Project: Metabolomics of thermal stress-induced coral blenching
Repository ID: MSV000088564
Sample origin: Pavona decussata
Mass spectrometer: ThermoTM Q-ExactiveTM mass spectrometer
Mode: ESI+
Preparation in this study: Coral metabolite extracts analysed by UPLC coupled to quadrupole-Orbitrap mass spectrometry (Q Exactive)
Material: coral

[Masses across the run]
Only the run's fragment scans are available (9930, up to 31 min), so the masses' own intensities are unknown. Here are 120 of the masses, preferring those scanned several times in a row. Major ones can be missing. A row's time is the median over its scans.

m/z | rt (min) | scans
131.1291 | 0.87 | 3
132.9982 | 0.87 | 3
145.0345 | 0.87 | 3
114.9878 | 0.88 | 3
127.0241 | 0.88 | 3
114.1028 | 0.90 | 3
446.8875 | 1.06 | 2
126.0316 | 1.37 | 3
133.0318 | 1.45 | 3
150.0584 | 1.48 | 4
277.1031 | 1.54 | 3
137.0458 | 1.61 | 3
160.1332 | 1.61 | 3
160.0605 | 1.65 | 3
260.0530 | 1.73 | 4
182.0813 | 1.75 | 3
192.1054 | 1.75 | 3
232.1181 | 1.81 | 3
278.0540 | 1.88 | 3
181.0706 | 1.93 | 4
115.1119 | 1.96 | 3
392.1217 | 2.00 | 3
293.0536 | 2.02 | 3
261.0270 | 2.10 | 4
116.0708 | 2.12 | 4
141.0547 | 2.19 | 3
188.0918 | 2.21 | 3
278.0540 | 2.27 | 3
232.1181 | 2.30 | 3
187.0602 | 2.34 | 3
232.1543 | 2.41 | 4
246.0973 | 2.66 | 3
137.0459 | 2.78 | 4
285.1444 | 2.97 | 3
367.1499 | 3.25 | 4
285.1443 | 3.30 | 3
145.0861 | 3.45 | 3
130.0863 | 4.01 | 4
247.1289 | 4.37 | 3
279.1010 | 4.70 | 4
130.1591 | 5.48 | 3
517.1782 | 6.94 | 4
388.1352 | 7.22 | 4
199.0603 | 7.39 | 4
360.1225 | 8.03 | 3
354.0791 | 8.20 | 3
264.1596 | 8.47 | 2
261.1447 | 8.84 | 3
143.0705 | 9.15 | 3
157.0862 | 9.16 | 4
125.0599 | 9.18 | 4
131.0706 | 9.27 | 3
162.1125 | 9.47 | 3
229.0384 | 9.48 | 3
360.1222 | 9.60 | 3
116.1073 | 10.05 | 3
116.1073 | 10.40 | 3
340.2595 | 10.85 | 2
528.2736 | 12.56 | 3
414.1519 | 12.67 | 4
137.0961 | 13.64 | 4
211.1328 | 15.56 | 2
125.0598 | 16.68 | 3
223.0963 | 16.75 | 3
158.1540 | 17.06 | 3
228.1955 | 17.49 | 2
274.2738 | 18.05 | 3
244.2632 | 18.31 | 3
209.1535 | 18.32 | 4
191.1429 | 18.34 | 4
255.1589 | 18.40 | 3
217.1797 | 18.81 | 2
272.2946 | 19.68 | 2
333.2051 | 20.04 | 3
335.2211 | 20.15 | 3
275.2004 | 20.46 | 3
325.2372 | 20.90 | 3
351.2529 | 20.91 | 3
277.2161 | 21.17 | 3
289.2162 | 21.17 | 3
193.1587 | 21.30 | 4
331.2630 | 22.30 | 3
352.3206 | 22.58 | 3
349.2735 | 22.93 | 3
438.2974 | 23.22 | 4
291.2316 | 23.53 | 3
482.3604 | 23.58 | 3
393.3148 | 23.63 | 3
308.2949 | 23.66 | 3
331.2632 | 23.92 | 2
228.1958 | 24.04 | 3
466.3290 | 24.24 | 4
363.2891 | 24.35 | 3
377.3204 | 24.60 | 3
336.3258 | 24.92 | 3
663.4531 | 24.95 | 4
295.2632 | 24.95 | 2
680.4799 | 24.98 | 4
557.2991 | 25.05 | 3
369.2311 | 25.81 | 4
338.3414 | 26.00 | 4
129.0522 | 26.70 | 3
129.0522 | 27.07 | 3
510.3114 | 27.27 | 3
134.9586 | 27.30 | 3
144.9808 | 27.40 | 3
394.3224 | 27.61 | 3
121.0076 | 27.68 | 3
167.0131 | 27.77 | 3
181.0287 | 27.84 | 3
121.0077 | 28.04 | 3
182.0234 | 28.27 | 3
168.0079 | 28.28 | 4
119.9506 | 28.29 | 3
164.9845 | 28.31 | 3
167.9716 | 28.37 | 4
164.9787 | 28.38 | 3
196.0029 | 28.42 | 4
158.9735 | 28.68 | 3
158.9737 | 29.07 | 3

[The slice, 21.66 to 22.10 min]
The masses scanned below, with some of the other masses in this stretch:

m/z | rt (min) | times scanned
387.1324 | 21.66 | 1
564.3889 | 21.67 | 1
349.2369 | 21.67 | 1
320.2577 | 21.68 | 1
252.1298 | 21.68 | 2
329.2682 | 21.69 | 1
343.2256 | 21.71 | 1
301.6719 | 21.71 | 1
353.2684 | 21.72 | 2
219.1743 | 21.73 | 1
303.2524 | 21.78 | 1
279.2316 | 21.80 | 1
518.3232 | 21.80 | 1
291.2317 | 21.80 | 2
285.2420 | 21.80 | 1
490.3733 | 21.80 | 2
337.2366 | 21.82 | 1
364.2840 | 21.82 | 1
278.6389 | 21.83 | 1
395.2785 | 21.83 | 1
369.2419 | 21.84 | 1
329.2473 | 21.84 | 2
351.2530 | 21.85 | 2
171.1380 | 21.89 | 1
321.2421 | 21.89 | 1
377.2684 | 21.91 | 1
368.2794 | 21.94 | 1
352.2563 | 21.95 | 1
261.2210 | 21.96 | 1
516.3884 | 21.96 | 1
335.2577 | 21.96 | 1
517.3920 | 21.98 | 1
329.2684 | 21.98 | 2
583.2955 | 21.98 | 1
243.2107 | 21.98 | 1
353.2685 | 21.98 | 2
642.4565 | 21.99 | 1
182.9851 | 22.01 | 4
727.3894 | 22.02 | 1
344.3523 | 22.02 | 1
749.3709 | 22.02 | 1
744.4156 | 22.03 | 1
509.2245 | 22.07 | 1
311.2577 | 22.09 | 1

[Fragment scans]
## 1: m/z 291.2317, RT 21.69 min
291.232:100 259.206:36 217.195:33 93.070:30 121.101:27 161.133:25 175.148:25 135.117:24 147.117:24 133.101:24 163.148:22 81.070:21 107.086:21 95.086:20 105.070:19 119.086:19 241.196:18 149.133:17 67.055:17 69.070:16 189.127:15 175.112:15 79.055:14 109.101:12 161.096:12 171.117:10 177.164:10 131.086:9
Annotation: Composition C19H31O2+; not identified further. Confidence 1.00.
Peak formulas, by exact mass: 67.055 C5H7+ | 69.070 C5H9+ | 79.055 C6H7+ | 81.070 C6H9+ | 93.070 C7H9+ loss of C12H22O2 | 95.086 C7H11+ loss of C12H20O2 | 105.070 C8H9+ loss of C11H22O2 | 107.086 C8H11+ loss of C11H20O2 | 109.101 C8H13+ loss of C11H18O2 | 119.086 C9H11+ loss of C10H20O2 | 121.101 C9H13+ loss of C10H18O2 | 131.086 C10H11+ loss of C9H20O2 | 133.101 C10H13+ loss of C9H18O2 | 135.117 C10H15+ loss of C9H16O2 | 147.117 C11H15+ loss of C8H16O2 | 149.133 C11H17+ loss of C8H14O2 | 161.096 C11H13O+ loss of C8H18O | 161.133 C12H17+ loss of C7H14O2 | 163.148 C12H19+ loss of C7H12O2 | 175.112 C12H15O+ loss of C7H16O | 175.148 C13H19+ loss of C6H12O2 | 177.164 C13H21+ loss of C6H10O2 | 189.127 C13H17O+ loss of C6H14O | 217.195 C16H25+ loss of C3H6O2 | 241.196 C18H25+ | 259.206 C18H27O+ loss of CH4O | 291.232 precursor

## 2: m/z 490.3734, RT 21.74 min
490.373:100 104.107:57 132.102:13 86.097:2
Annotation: Composition C26H52NO7+; not identified further. Confidence 0.99.
Peak formulas, by exact mass: 104.107 C5H14NO+ | 132.102 C6H14NO2+ | 490.373 precursor

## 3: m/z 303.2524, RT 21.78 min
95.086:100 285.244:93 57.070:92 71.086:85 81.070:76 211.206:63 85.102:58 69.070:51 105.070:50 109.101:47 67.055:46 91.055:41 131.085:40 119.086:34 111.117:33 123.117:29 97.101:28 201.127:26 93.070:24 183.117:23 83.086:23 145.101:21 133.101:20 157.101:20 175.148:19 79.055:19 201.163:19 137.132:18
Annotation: Likely formula C17H34O4 ([M+H]+, ion C17H35O4+). Confidence 0.97. Likely class: Glycerolipids.
Peak formulas, by exact mass: 57.070 C4H9+ | 67.055 C5H7+ | 69.070 C5H9+ | 71.086 C5H11+ | 79.055 C6H7+ | 81.070 C6H9+ | 83.086 C6H11+ | 85.102 C6H13+ | 91.055 C7H7+ | 93.070 C7H9+ | 95.086 C7H11+ | 97.101 C7H13+ | 105.070 C8H9+ | 109.101 C8H13+ | 111.117 C8H15+ loss of C9H20O4 | 119.086 C9H11+ | 123.117 C9H15+ | 131.085 C10H11+ | 133.101 C10H13+ | 137.132 C10H17+ | 145.101 C11H13+ | 201.163 C15H21+ | 211.206 C14H27O+ loss of C3H8O3

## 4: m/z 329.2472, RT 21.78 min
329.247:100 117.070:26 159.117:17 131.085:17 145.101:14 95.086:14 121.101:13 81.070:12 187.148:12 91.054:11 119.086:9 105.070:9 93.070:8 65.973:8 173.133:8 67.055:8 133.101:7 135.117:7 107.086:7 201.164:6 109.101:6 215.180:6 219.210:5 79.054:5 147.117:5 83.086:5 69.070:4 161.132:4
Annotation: Likely the lipid FA 22:5;O (C22H34O3, [M+H-H2O]+). Confidence 0.82.
Peak formulas, by exact mass: 67.055 C5H7+ | 69.070 C5H9+ | 79.054 C6H7+ | 81.070 C6H9+ | 83.086 C6H11+ | 91.054 C7H7+ | 93.070 C7H9+ | 95.086 C7H11+ | 105.070 C8H9+ | 107.086 C8H11+ | 109.101 C8H13+ | 117.070 C9H9+ | 119.086 C9H11+ | 121.101 C9H13+ | 131.085 C10H11+ loss of C12H22O2 | 133.101 C10H13+ loss of C12H20O2 | 135.117 C10H15+ loss of C12H18O2 | 145.101 C11H13+ loss of C11H20O2 | 147.117 C11H15+ loss of C11H18O2 | 159.117 C12H15+ loss of C10H18O2 | 161.132 C12H17+ loss of C10H16O2 | 173.133 C13H17+ loss of C9H16O2 | 187.148 C14H19+ loss of C8H14O2 | 201.164 C15H21+ loss of C7H12O2 | 215.180 C16H23+ loss of C6H10O2 | 329.247 precursor

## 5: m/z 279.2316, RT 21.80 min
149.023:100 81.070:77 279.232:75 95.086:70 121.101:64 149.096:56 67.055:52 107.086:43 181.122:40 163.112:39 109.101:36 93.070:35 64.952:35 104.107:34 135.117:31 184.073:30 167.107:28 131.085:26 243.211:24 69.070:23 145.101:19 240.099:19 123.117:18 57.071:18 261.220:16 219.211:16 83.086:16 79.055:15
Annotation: Losses from the precursor: H2O to 261.220, 2 H2O to 243.211, C2H4O2 to 219.211. Low-mass fragments fit 135.117 C10H15+, 123.117 C9H15+, 121.101 C9H13+, 109.101 C8H13+, 107.086 C8H11+, 95.086 C7H11+, 93.070 C7H9+, 83.086 C6H11+, 81.070 C6H9+, 79.055 C6H7+, 69.070 C5H9+, 67.055 C5H7+, 57.071 C4H9+. Formula: undetermined. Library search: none.

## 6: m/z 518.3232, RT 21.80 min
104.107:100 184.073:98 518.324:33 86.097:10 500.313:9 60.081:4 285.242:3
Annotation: Level 3: LPC 18:3 | C26H48NO7P | [M+H]+. Double-bond position and branching are not determined.
Peak formulas, by exact mass: 60.081 C3H10N+ | 86.097 C5H12N+ | 104.107 C5H14NO+ | 184.073 C5H15NO4P+ | 500.313 C26H47NO6P+ loss of H2O | 518.324 precursor

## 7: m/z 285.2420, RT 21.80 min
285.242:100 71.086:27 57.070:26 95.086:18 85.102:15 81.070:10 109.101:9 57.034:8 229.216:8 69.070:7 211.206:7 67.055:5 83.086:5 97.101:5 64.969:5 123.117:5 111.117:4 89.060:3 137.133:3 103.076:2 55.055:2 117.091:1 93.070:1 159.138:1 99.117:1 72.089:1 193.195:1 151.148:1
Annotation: Comes out with scan 3, and together they fit one molecule, C17H34O4, as [M+H]+ there and [M+H-H2O]+ here. That would make the ion C17H33O3+.
Peak formulas, by exact mass: 55.055 C4H7+ | 57.034 C3H5O+ | 57.070 C4H9+ | 67.055 C5H7+ | 69.070 C5H9+ | 71.086 C5H11+ | 81.070 C6H9+ | 83.086 C6H11+ | 85.102 C6H13+ | 93.070 C7H9+ | 95.086 C7H11+ loss of C10H22O3 | 97.101 C7H13+ loss of C10H20O3 | 103.076 C5H11O2+ loss of C12H22O | 109.101 C8H13+ loss of C9H20O3 | 111.117 C8H15+ loss of C9H18O3 | 117.091 C6H13O2+ loss of C11H20O | 123.117 C9H15+ loss of C8H18O3 | 137.133 C10H17+ loss of C7H16O3 | 159.138 C9H19O2+ loss of C8H14O | 211.206 C14H27O+ loss of C3H6O2 | 229.216 C14H29O2+ loss of C3H4O | 285.242 precursor

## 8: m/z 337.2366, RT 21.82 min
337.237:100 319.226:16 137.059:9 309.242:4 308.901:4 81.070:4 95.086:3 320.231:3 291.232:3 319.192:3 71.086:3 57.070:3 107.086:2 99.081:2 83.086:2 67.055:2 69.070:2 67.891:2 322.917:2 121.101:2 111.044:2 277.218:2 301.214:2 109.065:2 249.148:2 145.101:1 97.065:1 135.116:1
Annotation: Composition C20H33O4+; not identified further. Confidence 0.98.
Peak formulas, by exact mass: 57.070 C4H9+ | 67.055 C5H7+ | 69.070 C5H9+ | 71.086 C5H11+ | 81.070 C6H9+ | 83.086 C6H11+ | 95.086 C7H11+ | 97.065 C6H9O+ | 99.081 C6H11O+ | 107.086 C8H11+ | 109.065 C7H9O+ | 111.044 C6H7O2+ | 121.101 C9H13+ | 135.116 C10H15+ | 137.059 C8H9O2+ | 145.101 C11H13+ loss of C9H20O4 | 277.218 C18H29O2+ loss of C2H4O2 | 291.232 C19H31O2+ loss of CH2O2 | 309.242 C19H33O3+ loss of CO | 319.226 C20H31O3+ loss of H2O | 337.237 precursor
Possible structures for C20H32O4 [M+H]+ (probability): 6% 8-[5-(3-oxooctyl)furan-2-yl]octanoic acid, CCCCCC(=O)CCc1ccc(CCCCCCCC(=O)O)o1 | 94% not listed

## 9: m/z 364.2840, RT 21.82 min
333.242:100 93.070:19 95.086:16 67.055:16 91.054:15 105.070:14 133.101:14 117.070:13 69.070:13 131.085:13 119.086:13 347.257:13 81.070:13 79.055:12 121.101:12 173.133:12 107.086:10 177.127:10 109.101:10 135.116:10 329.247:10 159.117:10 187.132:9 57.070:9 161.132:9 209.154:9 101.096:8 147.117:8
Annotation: Comes out with scan 4, and the two masses fit one molecule, C22H34O3, as [M+H-H2O]+ there and [M+NH4]+ here. So this ion is probably C22H38NO3+.
Peak formulas, by exact mass: 57.070 C4H9+ | 67.055 C5H7+ | 69.070 C5H9+ | 79.055 C6H7+ | 81.070 C6H9+ | 91.054 C7H7+ | 93.070 C7H9+ | 95.086 C7H11+ | 101.096 C6H13O+ | 105.070 C8H9+ | 107.086 C8H11+ | 109.101 C8H13+ | 117.070 C9H9+ | 119.086 C9H11+ | 121.101 C9H13+ | 131.085 C10H11+ | 133.101 C10H13+ | 135.116 C10H15+ | 147.117 C11H15+ | 159.117 C12H15+ | 161.132 C12H17+ | 173.133 C13H17+ loss of C9H21NO3 | 177.127 C12H17O+ loss of C10H21NO2 | 209.154 C13H21O2+ loss of C9H17NO | 329.247 C22H33O2+ loss of H2O + NH3 | 333.242 C21H33O3+ loss of CH5N

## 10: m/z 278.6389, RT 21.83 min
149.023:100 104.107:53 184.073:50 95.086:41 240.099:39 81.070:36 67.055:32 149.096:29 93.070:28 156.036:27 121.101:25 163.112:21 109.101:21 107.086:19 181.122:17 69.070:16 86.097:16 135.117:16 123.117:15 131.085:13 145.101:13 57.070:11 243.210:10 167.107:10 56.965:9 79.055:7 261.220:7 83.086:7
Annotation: Low-mass fragments fit 69.070 C5H9+, 67.055 C5H7+, 57.070 C4H9+. Formula: undetermined. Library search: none.

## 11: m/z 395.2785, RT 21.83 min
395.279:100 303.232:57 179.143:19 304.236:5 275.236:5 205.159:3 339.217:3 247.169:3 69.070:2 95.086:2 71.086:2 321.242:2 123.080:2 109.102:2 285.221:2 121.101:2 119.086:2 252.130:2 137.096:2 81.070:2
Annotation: Likely formula C23H38O5 ([M+H]+, ion C23H39O5+). Confidence 0.85.
Peak formulas, by exact mass: 179.143 C12H19O+ | 205.159 C14H21O+ loss of C9H18O4 | 247.169 C16H23O2+ loss of C7H16O3 | 303.232 C20H31O2+ loss of C3H8O3 | 339.217 C19H31O5+ loss of C4H8 | 395.279 precursor
Possible structures for C23H38O5 [M+H]+ (probability): 12% CCCCCc1oc(C=CCCCCCCC(=O)OCC(O)CO)c(C)c1C (in silico) | 88% not listed

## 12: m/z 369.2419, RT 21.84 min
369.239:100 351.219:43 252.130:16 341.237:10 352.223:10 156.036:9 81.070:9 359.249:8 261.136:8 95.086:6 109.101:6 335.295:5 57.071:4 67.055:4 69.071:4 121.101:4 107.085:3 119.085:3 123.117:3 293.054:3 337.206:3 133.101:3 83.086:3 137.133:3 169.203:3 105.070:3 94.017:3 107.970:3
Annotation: Low-mass fragments fit 137.133 C10H17+, 123.117 C9H15+, 121.101 C9H13+, 119.085 C9H11+, 109.101 C8H13+, 107.085 C8H11+, 105.070 C8H9+, 95.086 C7H11+, 83.086 C6H11+, 81.070 C6H9+, 69.071 C5H9+, 67.055 C5H7+, 57.071 C4H9+. Formula: undetermined. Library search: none.

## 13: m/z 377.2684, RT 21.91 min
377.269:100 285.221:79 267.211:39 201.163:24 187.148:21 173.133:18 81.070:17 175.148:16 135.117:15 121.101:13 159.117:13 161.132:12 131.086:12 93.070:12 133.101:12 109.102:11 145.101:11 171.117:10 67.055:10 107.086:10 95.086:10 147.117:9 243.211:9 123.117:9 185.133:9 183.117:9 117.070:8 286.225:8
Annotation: Composition C23H37O4+; not identified further. Confidence 1.00.
Peak formulas, by exact mass: 67.055 C5H7+ | 81.070 C6H9+ | 93.070 C7H9+ | 95.086 C7H11+ | 107.086 C8H11+ | 109.102 C8H13+ | 117.070 C9H9+ | 121.101 C9H13+ | 123.117 C9H15+ | 131.086 C10H11+ | 133.101 C10H13+ | 135.117 C10H15+ | 145.101 C11H13+ | 147.117 C11H15+ | 159.117 C12H15+ | 161.132 C12H17+ | 171.117 C13H15+ | 173.133 C13H17+ | 175.148 C13H19+ | 183.117 C14H15+ | 185.133 C14H17+ loss of C9H20O4 | 187.148 C14H19+ loss of C9H18O4 | 201.163 C15H21+ loss of C8H16O4 | 243.211 C18H27+ loss of C5H10O4 | 267.211 C20H27+ | 285.221 C20H29O+ loss of C3H8O3 | 377.269 precursor

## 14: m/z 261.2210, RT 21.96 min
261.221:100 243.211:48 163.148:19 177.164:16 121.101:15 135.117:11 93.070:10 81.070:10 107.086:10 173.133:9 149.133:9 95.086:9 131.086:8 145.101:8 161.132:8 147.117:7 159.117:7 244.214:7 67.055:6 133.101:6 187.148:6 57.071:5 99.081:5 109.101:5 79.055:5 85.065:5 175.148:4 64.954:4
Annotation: Composition C18H29O+; not identified further. Confidence 1.00. Likely class: Fatty Acyls.
Peak formulas, by exact mass: 57.071 C4H9+ | 67.055 C5H7+ loss of C13H22O | 79.055 C6H7+ loss of C12H22O | 81.070 C6H9+ loss of C12H20O | 85.065 C5H9O+ loss of C13H20 | 93.070 C7H9+ loss of C11H20O | 95.086 C7H11+ loss of C11H18O | 99.081 C6H11O+ loss of C12H18 | 107.086 C8H11+ loss of C10H18O | 109.101 C8H13+ loss of C10H16O | 121.101 C9H13+ loss of C9H16O | 131.086 C10H11+ loss of C8H18O | 133.101 C10H13+ loss of C8H16O | 135.117 C10H15+ loss of C8H14O | 145.101 C11H13+ loss of C7H16O | 147.117 C11H15+ loss of C7H14O | 149.133 C11H17+ loss of C7H12O | 159.117 C12H15+ loss of C6H14O | 161.132 C12H17+ loss of C6H12O | 163.148 C12H19+ loss of C6H10O | 173.133 C13H17+ loss of C5H12O | 175.148 C13H19+ loss of C5H10O | 177.164 C13H21+ loss of C5H8O | 187.148 C14H19+ loss of C4H10O | 243.211 C18H27+ loss of H2O | 261.221 precursor

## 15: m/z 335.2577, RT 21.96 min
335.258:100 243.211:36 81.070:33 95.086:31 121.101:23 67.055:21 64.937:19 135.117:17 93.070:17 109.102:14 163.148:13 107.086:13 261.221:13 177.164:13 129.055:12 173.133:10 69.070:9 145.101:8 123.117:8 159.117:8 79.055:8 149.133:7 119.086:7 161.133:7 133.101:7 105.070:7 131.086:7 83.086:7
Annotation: Composition C21H35O3+; not identified further. Confidence 1.00.
Peak formulas, by exact mass: 67.055 C5H7+ | 69.070 C5H9+ | 79.055 C6H7+ | 81.070 C6H9+ | 83.086 C6H11+ | 93.070 C7H9+ | 95.086 C7H11+ | 105.070 C8H9+ | 107.086 C8H11+ | 109.102 C8H13+ | 119.086 C9H11+ | 121.101 C9H13+ | 123.117 C9H15+ | 129.055 C6H9O3+ | 131.086 C10H11+ | 133.101 C10H13+ | 135.117 C10H15+ | 145.101 C11H13+ loss of C10H22O3 | 149.133 C11H17+ loss of C10H18O3 | 159.117 C12H15+ loss of C9H20O3 | 161.133 C12H17+ loss of C9H18O3 | 163.148 C12H19+ loss of C9H16O3 | 173.133 C13H17+ loss of C8H18O3 | 177.164 C13H21+ loss of C8H14O3 | 243.211 C18H27+ loss of C3H8O3 | 261.221 C18H29O+ loss of C3H6O2 | 335.258 precursor

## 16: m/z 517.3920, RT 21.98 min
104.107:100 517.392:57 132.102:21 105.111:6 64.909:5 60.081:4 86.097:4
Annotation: Low-mass fragments fit 132.102 C6H14NO2+, 104.107 C5H14NO+. Possible markers: 104.107 (choline). Ranked ion formulas (unconfirmed): C31H54N2O2P+ 0.09. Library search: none.

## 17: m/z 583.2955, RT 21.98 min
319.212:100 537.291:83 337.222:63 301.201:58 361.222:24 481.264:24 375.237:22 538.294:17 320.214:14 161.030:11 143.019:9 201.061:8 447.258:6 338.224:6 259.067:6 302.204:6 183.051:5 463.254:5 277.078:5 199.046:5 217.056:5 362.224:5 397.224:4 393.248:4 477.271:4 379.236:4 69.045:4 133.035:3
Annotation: Formula only (level 4): C26H46O14, [M+H]+.
Peak formulas, by exact mass: 183.051 C5H11O7+ | 199.046 C5H11O8+ | 201.061 C5H13O8+ | 217.056 C5H13O9+ | 259.067 C7H15O10+ | 277.078 C7H17O11+ | 301.201 C16H29O5+ | 319.212 C16H31O6+ | 337.222 C16H33O7+ | 361.222 C18H33O7+ | 375.237 C19H35O7+ | 393.248 C19H37O8+ loss of C7H10O6 | 447.258 C22H39O9+ loss of C4H8O5 | 463.254 C22H39O10+ loss of C4H8O4 | 477.271 C23H41O10+ loss of C3H6O4 | 481.264 C22H41O11+ loss of C4H6O3 | 537.291 C25H45O12+ loss of CH2O2

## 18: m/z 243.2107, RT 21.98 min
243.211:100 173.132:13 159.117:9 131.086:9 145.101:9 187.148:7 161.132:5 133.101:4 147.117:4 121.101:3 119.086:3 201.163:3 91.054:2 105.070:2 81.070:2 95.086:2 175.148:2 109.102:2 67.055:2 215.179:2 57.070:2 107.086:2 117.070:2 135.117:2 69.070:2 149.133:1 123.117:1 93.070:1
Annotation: Composition C18H27+; not identified further. May be an in-source fragment. Confidence 1.00.
Peak formulas, by exact mass: 57.070 C4H9+ loss of C14H18 | 67.055 C5H7+ loss of C13H20 | 69.070 C5H9+ loss of C13H18 | 81.070 C6H9+ loss of C12H18 | 91.054 C7H7+ loss of C11H20 | 93.070 C7H9+ loss of C11H18 | 95.086 C7H11+ loss of C11H16 | 105.070 C8H9+ loss of C10H18 | 107.086 C8H11+ loss of C10H16 | 109.102 C8H13+ loss of C10H14 | 117.070 C9H9+ loss of C9H18 | 119.086 C9H11+ loss of C9H16 | 121.101 C9H13+ loss of C9H14 | 123.117 C9H15+ loss of C9H12 | 131.086 C10H11+ loss of C8H16 | 133.101 C10H13+ loss of C8H14 | 135.117 C10H15+ loss of C8H12 | 145.101 C11H13+ loss of C7H14 | 147.117 C11H15+ loss of C7H12 | 149.133 C11H17+ loss of C7H10 | 159.117 C12H15+ loss of C6H12 | 161.132 C12H17+ loss of C6H10 | 173.132 C13H17+ loss of C5H10 | 175.148 C13H19+ loss of C5H8 | 187.148 C14H19+ loss of C4H8 | 215.179 C16H23+ loss of C2H4 | 243.211 precursor

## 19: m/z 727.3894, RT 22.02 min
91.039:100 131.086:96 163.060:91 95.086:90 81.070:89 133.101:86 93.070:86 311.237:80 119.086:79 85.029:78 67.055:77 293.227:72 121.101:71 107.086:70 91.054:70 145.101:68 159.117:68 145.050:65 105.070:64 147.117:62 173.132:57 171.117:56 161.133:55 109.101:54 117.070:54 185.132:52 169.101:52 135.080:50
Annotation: Composition C37H59O14+; not identified further. Another ion of the same compound would help confirm this. Confidence 0.91.
Peak formulas, by exact mass: 67.055 C5H7+ | 81.070 C6H9+ | 85.029 C4H5O2+ | 91.039 C3H7O3+ | 91.054 C7H7+ | 93.070 C7H9+ | 95.086 C7H11+ | 105.070 C8H9+ | 107.086 C8H11+ | 109.101 C8H13+ | 117.070 C9H9+ | 119.086 C9H11+ | 121.101 C9H13+ | 131.086 C10H11+ | 133.101 C10H13+ | 135.080 C9H11O+ | 145.050 C6H9O4+ | 145.101 C11H13+ | 147.117 C11H15+ | 159.117 C12H15+ | 161.133 C12H17+ | 163.060 C6H11O5+ | 169.101 C13H13+ | 171.117 C13H15+ | 173.132 C13H17+ | 185.132 C14H17+ | 293.227 C22H29+ | 311.237 C22H31O+

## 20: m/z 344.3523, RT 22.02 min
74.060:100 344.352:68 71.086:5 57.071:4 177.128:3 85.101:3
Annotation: Likely formula C21H45NO2 ([M+H]+, ion C21H46NO2+). Confidence 0.99.
Peak formulas, by exact mass: 57.071 C4H9+ | 71.086 C5H11+ | 74.060 C3H8NO+ | 344.352 precursor
Possible structures for C21H45NO2 [M+H]+ (probability): 11% 1-amino-3-octadecoxypropan-2-ol, CCCCCCCCCCCCCCCCCCOCC(O)CN | 4% 2-amino-3-octadecoxypropan-1-ol, CCCCCCCCCCCCCCCCCCOCC(N)CO | 85% not listed

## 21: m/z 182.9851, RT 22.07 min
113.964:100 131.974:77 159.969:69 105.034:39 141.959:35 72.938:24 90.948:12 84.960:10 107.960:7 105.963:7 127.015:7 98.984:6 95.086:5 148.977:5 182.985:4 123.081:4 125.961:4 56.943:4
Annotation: Reads as inorganic or metal-containing ion. Confidence 0.80.

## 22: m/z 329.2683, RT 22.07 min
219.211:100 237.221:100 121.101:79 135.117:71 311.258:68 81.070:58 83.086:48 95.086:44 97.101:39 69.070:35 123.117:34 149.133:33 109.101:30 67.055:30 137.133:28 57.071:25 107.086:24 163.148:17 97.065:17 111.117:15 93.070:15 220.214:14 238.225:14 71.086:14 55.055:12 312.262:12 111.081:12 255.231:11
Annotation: Composition C19H37O4+; not identified further. Confidence 1.00. Likely class: Glycerolipids.
Peak formulas, by exact mass: 55.055 C4H7+ | 57.071 C4H9+ | 67.055 C5H7+ | 69.070 C5H9+ | 71.086 C5H11+ | 81.070 C6H9+ | 83.086 C6H11+ | 93.070 C7H9+ | 95.086 C7H11+ | 97.065 C6H9O+ | 97.101 C7H13+ | 107.086 C8H11+ | 109.101 C8H13+ | 111.081 C7H11O+ | 111.117 C8H15+ | 121.101 C9H13+ | 123.117 C9H15+ | 135.117 C10H15+ | 137.133 C10H17+ loss of C9H20O4 | 149.133 C11H17+ | 163.148 C12H19+ | 219.211 C16H27+ | 237.221 C16H29O+ loss of C3H8O3 | 311.258 C19H35O3+ loss of H2O

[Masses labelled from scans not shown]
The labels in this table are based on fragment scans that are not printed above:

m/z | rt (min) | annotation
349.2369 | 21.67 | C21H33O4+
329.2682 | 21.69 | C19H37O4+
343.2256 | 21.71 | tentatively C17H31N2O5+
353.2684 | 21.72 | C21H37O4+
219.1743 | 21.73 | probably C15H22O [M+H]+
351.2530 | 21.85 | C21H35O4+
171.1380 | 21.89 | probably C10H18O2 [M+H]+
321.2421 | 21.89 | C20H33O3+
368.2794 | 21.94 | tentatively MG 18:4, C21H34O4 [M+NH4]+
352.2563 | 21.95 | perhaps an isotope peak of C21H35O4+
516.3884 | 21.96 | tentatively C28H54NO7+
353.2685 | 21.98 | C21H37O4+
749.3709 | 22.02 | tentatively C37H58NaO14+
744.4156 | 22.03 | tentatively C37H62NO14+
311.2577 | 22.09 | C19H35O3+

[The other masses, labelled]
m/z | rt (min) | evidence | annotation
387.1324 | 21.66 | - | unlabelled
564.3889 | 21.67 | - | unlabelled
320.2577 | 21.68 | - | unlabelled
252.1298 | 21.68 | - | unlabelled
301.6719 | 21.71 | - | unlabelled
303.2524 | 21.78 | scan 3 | probably C17H34O4 [M+H]+
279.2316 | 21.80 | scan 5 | unlabelled
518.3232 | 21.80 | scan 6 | LPC 18:3, C26H48NO7P [M+H]+
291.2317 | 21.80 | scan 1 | C19H31O2+
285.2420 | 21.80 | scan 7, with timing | probably [M+H-H2O]+ of the molecule that gives 303.2524 (C17H34O4)
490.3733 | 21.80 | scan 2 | C26H52NO7+
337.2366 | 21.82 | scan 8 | C20H33O4+
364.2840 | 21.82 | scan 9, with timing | probably [M+NH4]+ of the molecule that gives 329.2473 (likely FA 22:5;O)
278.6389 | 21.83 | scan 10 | unlabelled
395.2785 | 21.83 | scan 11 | probably C23H38O5 [M+H]+
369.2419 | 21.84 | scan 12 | unlabelled
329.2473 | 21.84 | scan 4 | likely FA 22:5;O, C22H34O3 [M+H-H2O]+
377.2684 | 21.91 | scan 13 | C23H37O4+
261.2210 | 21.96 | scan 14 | C18H29O+
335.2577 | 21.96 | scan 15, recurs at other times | C21H35O3+ (perhaps background, or a peak's tail)
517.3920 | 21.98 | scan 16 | unlabelled
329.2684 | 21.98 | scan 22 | C19H37O4+
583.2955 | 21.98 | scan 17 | probably C26H46O14 [M+H]+
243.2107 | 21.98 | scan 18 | C18H27+
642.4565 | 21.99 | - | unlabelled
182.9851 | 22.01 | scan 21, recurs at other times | probably an inorganic or metal-containing ion (perhaps background, or a peak's tail)
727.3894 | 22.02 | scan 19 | probably C37H59O14+
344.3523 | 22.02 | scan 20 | probably C21H45NO2 [M+H]+
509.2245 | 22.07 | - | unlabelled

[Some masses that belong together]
- At 21.78 min, 2 masses probably come from one molecule, C17H34O4: 303.2524 [M+H]+ and 285.2420 [M+H-H2O]+.
- At 21.84 min, 2 masses probably come from one molecule, likely FA 22:5;O (C22H34O3): 329.2473 [M+H-H2O]+ and 364.2840 [M+NH4]+.